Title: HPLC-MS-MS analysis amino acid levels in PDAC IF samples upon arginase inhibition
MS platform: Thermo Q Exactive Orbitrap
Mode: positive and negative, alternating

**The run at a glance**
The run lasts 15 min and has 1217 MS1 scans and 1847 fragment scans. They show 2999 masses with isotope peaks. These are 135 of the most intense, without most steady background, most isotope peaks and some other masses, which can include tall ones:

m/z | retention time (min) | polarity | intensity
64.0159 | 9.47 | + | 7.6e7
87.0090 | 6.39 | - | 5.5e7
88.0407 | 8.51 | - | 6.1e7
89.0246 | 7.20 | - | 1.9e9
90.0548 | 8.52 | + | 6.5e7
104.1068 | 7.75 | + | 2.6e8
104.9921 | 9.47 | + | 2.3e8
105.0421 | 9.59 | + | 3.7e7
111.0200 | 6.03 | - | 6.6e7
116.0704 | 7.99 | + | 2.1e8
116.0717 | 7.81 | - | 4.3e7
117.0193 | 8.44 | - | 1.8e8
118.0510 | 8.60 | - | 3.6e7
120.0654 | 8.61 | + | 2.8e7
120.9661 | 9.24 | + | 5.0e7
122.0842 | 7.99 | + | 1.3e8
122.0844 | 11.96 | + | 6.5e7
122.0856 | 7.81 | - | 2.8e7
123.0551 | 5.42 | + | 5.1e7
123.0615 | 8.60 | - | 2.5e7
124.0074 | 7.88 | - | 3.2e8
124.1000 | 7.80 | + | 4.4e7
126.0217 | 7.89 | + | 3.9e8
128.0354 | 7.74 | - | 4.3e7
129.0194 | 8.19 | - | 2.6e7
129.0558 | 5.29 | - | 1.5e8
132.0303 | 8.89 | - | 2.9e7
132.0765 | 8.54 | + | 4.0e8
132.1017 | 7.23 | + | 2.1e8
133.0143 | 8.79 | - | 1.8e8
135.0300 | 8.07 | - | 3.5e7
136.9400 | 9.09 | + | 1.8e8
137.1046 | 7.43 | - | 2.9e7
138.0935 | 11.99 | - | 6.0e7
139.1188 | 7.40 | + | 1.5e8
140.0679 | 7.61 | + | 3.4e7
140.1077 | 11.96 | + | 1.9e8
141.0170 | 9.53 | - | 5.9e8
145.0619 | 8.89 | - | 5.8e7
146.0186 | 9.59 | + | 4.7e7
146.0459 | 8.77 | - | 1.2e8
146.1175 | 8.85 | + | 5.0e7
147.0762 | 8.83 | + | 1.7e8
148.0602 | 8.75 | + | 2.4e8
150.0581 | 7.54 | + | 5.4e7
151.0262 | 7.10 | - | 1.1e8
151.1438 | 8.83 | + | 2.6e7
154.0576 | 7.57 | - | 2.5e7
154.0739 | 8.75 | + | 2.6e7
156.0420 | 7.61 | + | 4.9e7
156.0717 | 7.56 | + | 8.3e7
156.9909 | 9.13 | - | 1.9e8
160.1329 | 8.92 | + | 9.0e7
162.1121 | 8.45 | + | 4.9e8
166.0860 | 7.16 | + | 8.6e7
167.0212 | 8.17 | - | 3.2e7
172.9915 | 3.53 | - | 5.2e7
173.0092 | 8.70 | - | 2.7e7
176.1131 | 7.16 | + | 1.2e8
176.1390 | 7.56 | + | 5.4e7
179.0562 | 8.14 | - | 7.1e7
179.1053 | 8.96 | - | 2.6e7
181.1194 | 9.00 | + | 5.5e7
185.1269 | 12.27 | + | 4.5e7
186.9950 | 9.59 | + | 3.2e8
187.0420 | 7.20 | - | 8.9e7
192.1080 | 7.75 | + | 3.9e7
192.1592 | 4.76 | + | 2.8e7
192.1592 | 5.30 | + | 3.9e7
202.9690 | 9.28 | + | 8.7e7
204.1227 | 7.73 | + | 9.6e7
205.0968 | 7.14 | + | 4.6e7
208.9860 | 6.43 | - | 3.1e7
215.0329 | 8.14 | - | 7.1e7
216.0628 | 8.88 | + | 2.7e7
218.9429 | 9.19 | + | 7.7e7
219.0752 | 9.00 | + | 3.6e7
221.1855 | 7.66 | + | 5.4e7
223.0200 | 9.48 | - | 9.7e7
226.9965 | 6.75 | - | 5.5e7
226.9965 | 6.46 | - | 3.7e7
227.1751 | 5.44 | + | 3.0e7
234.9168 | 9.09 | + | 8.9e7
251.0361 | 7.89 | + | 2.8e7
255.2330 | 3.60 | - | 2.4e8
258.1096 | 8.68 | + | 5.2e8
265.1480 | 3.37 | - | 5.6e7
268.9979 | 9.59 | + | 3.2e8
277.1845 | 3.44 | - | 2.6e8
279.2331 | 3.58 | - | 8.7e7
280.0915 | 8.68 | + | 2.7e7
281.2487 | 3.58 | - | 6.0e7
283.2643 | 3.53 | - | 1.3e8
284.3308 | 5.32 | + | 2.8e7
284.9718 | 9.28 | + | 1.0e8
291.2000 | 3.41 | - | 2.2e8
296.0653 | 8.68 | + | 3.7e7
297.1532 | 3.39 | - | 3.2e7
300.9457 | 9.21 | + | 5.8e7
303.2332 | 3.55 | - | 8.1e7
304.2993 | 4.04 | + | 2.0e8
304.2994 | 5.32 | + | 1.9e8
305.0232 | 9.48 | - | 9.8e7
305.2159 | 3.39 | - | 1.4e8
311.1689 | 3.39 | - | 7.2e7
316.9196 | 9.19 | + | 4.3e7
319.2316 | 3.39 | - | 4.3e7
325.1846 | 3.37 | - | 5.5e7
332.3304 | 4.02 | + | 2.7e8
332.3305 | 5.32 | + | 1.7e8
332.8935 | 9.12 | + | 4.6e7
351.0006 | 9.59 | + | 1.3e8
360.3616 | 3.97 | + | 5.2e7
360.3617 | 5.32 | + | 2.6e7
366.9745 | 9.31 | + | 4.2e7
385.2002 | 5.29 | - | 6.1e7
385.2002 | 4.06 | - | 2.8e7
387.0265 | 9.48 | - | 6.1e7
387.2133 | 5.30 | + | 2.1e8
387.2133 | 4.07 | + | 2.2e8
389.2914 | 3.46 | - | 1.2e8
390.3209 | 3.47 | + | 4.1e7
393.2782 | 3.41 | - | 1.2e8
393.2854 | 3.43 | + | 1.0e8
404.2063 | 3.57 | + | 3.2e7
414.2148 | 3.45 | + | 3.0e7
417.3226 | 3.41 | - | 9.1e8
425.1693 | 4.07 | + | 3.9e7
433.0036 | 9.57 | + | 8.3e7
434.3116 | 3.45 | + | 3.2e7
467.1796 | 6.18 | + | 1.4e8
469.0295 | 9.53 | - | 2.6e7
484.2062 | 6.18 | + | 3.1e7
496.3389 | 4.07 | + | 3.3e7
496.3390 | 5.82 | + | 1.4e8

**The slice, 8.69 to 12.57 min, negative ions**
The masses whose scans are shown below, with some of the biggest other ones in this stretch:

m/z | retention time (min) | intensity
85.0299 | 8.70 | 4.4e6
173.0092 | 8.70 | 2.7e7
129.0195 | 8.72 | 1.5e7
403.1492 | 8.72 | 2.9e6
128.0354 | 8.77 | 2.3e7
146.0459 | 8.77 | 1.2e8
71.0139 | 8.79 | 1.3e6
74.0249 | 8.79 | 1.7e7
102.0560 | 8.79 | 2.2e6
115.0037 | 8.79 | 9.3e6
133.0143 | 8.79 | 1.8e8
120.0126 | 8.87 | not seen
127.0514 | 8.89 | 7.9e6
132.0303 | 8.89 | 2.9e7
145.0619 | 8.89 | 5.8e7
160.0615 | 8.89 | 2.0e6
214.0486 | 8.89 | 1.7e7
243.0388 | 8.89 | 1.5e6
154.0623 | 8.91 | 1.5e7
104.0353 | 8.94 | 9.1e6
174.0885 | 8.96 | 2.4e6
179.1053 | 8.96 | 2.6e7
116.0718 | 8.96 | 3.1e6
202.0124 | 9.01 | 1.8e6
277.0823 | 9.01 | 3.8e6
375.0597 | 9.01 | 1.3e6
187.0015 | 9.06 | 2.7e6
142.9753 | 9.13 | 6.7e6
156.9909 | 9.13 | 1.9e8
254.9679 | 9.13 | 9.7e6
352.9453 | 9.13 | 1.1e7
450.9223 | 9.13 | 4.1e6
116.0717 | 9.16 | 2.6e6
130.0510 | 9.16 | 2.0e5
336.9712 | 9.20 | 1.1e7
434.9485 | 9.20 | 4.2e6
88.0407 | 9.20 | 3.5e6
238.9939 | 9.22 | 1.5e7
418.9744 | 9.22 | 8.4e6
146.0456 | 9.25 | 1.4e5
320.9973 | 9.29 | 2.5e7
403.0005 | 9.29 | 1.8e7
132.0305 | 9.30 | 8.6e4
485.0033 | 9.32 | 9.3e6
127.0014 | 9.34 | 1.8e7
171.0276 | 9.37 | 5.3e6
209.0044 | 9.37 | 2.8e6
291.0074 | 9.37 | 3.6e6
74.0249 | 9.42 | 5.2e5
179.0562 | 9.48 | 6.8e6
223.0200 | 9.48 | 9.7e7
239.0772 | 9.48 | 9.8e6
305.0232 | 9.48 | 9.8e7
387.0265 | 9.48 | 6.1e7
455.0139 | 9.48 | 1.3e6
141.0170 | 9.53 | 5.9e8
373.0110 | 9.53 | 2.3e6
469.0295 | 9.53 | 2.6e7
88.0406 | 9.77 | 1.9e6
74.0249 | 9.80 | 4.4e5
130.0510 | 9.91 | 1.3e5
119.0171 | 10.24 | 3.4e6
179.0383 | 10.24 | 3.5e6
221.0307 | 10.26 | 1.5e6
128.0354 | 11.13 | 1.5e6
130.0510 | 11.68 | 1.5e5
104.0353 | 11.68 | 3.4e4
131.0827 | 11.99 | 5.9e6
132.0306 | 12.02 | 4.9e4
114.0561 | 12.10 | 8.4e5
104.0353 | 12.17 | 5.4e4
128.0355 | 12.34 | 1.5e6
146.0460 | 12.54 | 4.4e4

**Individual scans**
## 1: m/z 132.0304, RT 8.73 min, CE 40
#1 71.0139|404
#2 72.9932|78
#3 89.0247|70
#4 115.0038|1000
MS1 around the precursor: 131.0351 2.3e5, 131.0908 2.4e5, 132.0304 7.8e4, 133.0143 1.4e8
Losses from the precursor: NH3 to 115.0038. Small ions: 115.0038 C4H3O4-, 89.0247 C3H5O3-, 72.9932 C2HO3-, 71.0139 C3H3O2-. No confident formula. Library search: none.

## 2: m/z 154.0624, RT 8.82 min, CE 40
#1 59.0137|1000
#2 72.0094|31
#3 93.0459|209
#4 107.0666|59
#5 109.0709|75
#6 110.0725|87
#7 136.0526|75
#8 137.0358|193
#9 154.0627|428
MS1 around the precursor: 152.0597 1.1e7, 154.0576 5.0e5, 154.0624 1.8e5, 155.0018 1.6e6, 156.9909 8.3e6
The ion is C6H8N3O2-.

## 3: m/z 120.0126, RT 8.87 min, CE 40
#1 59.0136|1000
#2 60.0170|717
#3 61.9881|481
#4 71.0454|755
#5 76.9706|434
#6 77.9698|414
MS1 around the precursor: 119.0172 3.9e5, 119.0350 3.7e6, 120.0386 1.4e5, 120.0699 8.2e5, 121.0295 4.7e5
Ion formula probably C3H6NO2S-. A better scan would help confirm this.

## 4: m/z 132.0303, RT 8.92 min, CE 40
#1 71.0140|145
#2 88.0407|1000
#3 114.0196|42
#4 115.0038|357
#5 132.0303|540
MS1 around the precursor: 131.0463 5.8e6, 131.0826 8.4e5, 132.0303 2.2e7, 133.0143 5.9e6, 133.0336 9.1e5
C4H7NO4, seen as [M-H]-; assigned to Aspartic acid, NC(CC(=O)O)C(=O)O.
Structure candidates for C4H7NO4 [M-H]-, most likely first: 0.97 Aspartic acid, NC(CC(=O)O)C(=O)O; 0.03 not listed

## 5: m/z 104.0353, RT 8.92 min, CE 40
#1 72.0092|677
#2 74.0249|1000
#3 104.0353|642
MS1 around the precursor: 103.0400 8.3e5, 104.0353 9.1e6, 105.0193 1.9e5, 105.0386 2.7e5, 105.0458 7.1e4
Losses from the precursor: CH2O to 74.0249, CH4O to 72.0092. Fragments: 74.0249 C2H4NO2-, 72.0092 C2H2NO2-. Likely SERINE, NC(CO)C(=O)O or a close isomer (C3H7NO3, [M-H]-). Likely class: Carboxylic acids and derivatives.
Structure candidates for C3H7NO3 [M-H]-, most likely first: 0.40 SERINE, NC(CO)C(=O)O; 0.05 2,3-dihydroxypropanamide, NC(=O)C(O)CO; 0.55 not listed

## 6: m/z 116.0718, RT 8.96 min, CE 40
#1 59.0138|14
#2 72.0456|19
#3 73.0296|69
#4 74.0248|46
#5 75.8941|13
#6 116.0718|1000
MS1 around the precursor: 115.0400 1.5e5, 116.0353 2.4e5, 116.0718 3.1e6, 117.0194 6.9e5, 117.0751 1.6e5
Fragments: 74.0248 C2H4NO2-, 73.0296 C3H5O2-, 72.0456 C3H6NO-, 59.0138 C2H3O2-. The ion is C5H10NO2-.

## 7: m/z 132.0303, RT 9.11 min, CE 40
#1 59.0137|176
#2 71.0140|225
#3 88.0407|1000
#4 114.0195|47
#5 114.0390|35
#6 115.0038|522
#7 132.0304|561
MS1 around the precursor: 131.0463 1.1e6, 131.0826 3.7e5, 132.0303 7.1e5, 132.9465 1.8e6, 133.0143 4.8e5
Fragments: 115.0038 C4H3O4-, 88.0407 C3H6NO2-. C4H7NO4, seen as [M-H]-; assigned to Aspartic acid, NC(CC(=O)O)C(=O)O.
Structure candidates for C4H7NO4 [M-H]-, most likely first: 0.96 Aspartic acid, NC(CC(=O)O)C(=O)O; 0.04 not listed

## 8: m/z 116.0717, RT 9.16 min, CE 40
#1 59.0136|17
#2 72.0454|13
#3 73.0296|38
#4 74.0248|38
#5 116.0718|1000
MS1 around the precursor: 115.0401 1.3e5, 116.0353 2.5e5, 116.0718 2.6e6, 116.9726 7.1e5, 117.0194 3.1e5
Fragment formulas: 74.0248 C2H4NO2-, 73.0296 C3H5O2-. The ion is C5H10NO2-.

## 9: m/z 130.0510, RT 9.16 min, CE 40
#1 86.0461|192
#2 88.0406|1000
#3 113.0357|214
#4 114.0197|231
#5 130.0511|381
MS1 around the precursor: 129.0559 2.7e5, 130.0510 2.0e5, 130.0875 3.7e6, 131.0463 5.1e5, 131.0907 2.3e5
Peaks explained: 114.0197 C4H4NO3-, 88.0406 C3H6NO2-. The ion is C5H8NO3-.

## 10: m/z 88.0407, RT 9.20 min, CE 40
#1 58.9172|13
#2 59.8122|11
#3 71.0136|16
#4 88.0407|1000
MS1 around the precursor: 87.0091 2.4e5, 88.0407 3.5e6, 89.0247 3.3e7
Losses from the precursor: NH3 to 71.0136. Ion formula probably C3H6NO2-.

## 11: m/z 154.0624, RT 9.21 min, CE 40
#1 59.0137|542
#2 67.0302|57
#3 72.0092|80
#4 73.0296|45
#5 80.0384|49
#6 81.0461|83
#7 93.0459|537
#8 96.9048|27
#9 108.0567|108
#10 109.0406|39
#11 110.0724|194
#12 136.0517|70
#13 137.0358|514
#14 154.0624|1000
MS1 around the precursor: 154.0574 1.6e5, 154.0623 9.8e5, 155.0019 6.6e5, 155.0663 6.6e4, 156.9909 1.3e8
Assigned product ions: 93.0459 C5H5N2-, 59.0137 C2H3O2-. The ion is C6H8N3O2-.

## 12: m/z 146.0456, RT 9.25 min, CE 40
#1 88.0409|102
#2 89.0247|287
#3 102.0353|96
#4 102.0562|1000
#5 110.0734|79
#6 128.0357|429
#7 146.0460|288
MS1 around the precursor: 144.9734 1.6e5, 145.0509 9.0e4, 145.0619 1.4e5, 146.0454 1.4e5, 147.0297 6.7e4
Peaks explained: 128.0357 C5H6NO3-, 102.0562 C4H8NO2-, 89.0247 C3H5O3-. Likely formula C5H9NO4 ([M-H]-, ion C5H8NO4-).
Structure candidates for C5H9NO4 [M-H]-, most likely first: 0.18 glutamic acid, NC(CCC(=O)O)C(=O)O; 0.07 threo-beta-Methylaspartic acid, CC(C(=O)O)C(N)C(=O)O; 0.04 3-Aminopentanedioic acid, NC(CC(=O)O)CC(=O)O; 0.71 not listed

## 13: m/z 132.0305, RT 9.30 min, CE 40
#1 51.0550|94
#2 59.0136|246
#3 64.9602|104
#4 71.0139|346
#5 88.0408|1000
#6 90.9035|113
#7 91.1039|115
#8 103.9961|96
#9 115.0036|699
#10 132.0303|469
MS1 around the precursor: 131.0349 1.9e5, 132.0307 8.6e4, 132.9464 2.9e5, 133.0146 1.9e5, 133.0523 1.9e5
Peaks explained: 115.0036 C4H3O4-, 88.0408 C3H6NO2-, 71.0139 C3H3O2-. C4H7NO4, seen as [M-H]-; assigned to Aspartic acid, NC(CC(=O)O)C(=O)O.
Structure candidates for C4H7NO4 [M-H]-, most likely first: 0.93 Aspartic acid, NC(CC(=O)O)C(=O)O; 0.07 not listed

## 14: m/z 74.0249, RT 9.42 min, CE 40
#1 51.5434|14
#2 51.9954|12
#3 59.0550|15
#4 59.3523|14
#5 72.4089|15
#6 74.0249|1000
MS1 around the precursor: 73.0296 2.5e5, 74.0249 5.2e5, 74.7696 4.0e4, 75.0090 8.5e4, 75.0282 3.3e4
The ion is C2H4NO2-. May be an in-source fragment.

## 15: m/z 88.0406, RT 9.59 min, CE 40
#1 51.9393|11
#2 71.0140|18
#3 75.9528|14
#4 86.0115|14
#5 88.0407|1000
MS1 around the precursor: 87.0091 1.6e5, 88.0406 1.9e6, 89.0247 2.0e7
Losses from the precursor: NH3 to 71.0140. Ion formula probably C3H6NO2-.

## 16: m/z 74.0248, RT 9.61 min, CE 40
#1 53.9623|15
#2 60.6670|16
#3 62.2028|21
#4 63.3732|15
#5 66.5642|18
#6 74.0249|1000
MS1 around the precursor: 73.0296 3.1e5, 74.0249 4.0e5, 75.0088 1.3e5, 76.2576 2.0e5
Ion formula probably C2H4NO2-. May be an in-source fragment.

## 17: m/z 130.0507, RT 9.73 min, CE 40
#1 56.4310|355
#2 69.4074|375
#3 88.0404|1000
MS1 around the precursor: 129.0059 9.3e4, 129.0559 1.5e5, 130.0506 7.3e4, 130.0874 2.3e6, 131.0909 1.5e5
Losses from the precursor: C2H2O to 88.0404. The ion is C5H8NO3-. A better scan would help confirm this. The spectrum may be mixed.

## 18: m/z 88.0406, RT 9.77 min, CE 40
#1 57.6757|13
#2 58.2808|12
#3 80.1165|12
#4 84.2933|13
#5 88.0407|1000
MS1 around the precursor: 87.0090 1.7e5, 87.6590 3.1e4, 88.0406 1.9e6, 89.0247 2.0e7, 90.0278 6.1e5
Ion formula probably C3H6NO2-. A better scan would help confirm this.

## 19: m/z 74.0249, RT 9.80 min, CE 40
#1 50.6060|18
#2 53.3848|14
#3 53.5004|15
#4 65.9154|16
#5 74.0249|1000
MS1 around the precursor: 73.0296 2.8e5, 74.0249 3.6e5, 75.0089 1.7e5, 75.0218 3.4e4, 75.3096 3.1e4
Ion formula probably C2H4NO2-. May be an in-source fragment.

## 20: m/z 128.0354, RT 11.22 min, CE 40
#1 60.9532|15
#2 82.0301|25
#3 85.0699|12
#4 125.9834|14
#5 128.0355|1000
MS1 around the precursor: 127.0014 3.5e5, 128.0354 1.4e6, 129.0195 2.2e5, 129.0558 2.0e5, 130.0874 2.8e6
Losses from the precursor: CH2O2 to 82.0301. The ion is C5H6NO3-.

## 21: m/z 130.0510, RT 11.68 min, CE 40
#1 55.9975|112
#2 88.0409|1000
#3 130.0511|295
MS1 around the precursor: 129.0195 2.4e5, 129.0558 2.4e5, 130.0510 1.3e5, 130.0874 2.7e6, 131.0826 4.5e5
Losses from the precursor: C2H2O to 88.0409. The ion is C5H8NO3-. A better scan would help confirm this. The spectrum may be mixed.

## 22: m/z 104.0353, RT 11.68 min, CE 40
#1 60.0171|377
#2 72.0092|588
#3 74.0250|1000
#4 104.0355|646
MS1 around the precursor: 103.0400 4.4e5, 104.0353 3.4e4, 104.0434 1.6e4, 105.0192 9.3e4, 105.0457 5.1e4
Losses from the precursor: CH2O to 74.0250, CH4O to 72.0092. Assigned ions: 74.0250 C2H4NO2-, 72.0092 C2H2NO2-. [M-H]- of C3H7NO3, probably SERINE, NC(CO)C(=O)O. Likely class: Carboxylic acids and derivatives.
Structure candidates for C3H7NO3 [M-H]-, most likely first: 0.88 SERINE, NC(CO)C(=O)O; 0.12 not listed

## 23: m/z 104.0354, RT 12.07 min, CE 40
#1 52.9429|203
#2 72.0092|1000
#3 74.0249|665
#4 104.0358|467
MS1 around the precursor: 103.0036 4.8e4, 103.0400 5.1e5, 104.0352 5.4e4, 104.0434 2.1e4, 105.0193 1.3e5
Losses from the precursor: CH2O to 74.0249, CH4O to 72.0092. Peaks explained: 74.0249 C2H4NO2-, 72.0092 C2H2NO2-. Ion formula probably C3H6NO3-.
Structure candidates for C3H7NO3 [M-H]-, most likely first: 0.21 SERINE, NC(CO)C(=O)O; 0.04 2,3-dihydroxypropanamide, NC(=O)C(O)CO; 0.75 not listed

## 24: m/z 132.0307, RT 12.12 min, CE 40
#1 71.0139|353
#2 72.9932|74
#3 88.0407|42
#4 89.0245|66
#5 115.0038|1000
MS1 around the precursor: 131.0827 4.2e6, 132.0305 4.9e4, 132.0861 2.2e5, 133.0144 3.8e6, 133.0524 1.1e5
Losses from the precursor: NH3 to 115.0038. Small ions: 115.0038 C4H3O4-, 89.0245 C3H5O3-, 72.9932 C2HO3-, 71.0139 C3H3O2-. No confident formula. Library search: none. The spectrum may be mixed.

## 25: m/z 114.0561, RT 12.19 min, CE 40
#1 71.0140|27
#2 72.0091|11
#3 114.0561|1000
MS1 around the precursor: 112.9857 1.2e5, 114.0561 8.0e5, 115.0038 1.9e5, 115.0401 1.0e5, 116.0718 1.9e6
Losses from the precursor: C3H6 to 72.0091. Peaks explained: 72.0091 C2H2NO2-, 71.0140 C3H3O2-. Likely formula C5H9NO2 ([M-H]-, ion C5H8NO2-).

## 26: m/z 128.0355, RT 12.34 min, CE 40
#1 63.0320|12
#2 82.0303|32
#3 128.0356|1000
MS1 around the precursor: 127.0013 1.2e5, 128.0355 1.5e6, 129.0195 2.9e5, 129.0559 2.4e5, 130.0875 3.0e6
Losses from the precursor: CH2O2 to 82.0303. The ion is C5H6NO3-. A better scan would help confirm this.

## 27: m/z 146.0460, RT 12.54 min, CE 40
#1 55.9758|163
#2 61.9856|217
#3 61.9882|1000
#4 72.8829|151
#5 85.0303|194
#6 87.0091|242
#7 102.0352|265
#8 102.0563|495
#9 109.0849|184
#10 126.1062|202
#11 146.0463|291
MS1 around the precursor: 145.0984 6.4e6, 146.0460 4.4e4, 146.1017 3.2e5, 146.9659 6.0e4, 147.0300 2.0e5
Losses from the precursor: CO2 to 102.0563. Assigned ions: 102.0563 C4H8NO2-, 87.0091 C3H3O3-, 85.0303 C4H5O2-. Ion formula probably C5H8NO4-. The spectrum may be mixed.

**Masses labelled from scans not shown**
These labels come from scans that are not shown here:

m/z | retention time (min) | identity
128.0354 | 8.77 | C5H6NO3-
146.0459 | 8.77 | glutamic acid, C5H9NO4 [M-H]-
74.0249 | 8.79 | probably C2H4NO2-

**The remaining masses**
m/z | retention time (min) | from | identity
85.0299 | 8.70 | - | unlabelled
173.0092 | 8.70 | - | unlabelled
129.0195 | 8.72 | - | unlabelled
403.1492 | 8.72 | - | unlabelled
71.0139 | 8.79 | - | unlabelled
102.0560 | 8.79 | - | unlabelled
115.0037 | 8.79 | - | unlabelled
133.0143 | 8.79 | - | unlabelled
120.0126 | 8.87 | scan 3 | tentatively C3H6NO2S- (not in the survey scan, so doubtful)
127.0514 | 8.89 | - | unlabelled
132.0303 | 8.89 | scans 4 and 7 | Aspartic acid, C4H7NO4 [M-H]-
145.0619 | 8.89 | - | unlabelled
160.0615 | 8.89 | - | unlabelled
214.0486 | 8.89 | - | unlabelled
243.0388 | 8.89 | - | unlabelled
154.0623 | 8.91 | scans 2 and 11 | C6H8N3O2-
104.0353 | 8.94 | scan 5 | likely SERINE or an isomer, C3H7NO3 [M-H]-
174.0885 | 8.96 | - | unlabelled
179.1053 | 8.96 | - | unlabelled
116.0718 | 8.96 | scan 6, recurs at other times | C5H10NO2- (perhaps background, or a peak's tail)
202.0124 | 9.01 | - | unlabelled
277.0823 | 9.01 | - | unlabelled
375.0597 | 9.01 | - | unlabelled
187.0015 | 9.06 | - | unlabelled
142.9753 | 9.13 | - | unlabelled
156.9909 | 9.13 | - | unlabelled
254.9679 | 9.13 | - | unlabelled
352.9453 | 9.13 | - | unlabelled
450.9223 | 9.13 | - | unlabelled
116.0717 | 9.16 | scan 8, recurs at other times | C5H10NO2- (perhaps background, or a peak's tail)
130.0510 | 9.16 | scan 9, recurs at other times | C5H8NO3- (perhaps background, or a peak's tail)
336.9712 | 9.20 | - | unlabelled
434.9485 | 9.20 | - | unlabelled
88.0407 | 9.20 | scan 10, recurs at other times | tentatively C3H6NO2- (perhaps background, or a peak's tail)
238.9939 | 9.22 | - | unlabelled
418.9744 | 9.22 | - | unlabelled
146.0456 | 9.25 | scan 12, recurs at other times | probably C5H9NO4 [M-H]- (perhaps background, or a peak's tail)
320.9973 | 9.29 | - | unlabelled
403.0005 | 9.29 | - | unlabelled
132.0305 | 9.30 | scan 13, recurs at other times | Aspartic acid, C4H7NO4 [M-H]- (perhaps background, or a peak's tail)
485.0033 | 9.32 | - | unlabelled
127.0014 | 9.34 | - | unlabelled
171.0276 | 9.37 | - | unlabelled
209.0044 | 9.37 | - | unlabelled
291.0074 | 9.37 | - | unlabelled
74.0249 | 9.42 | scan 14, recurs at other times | probably C2H4NO2- (perhaps background, or a peak's tail)
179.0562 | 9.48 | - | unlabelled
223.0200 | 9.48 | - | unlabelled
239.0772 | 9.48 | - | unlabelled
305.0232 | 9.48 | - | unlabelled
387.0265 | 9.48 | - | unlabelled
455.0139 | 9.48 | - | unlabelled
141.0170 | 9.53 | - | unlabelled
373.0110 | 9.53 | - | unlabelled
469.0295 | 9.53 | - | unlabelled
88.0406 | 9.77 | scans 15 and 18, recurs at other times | tentatively C3H6NO2- (perhaps background, or a peak's tail)
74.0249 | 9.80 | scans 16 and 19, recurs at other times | tentatively C2H4NO2- (perhaps background, or a peak's tail)
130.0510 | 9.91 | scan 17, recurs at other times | probably C5H8NO3- (the spectrum may be mixed) (perhaps background, or a peak's tail)
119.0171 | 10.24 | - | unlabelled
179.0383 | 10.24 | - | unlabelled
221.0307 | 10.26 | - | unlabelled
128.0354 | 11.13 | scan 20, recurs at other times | probably C5H6NO3- (perhaps background, or a peak's tail)
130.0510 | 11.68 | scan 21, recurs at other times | probably C5H8NO3- (the spectrum may be mixed) (perhaps background, or a peak's tail)
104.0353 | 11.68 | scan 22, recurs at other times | likely SERINE, C3H7NO3 [M-H]- (perhaps background, or a peak's tail)
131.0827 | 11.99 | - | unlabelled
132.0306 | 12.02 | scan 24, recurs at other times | unlabelled (perhaps background, or a peak's tail)
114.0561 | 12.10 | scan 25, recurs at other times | probably C5H9NO2 [M-H]- (perhaps background, or a peak's tail)
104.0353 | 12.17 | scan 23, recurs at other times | tentatively C3H6NO3- (perhaps background, or a peak's tail)
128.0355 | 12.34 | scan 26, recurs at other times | probably C5H6NO3- (perhaps background, or a peak's tail)
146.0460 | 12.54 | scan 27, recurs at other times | tentatively C5H8NO4- (the spectrum may be mixed) (perhaps background, or a peak's tail)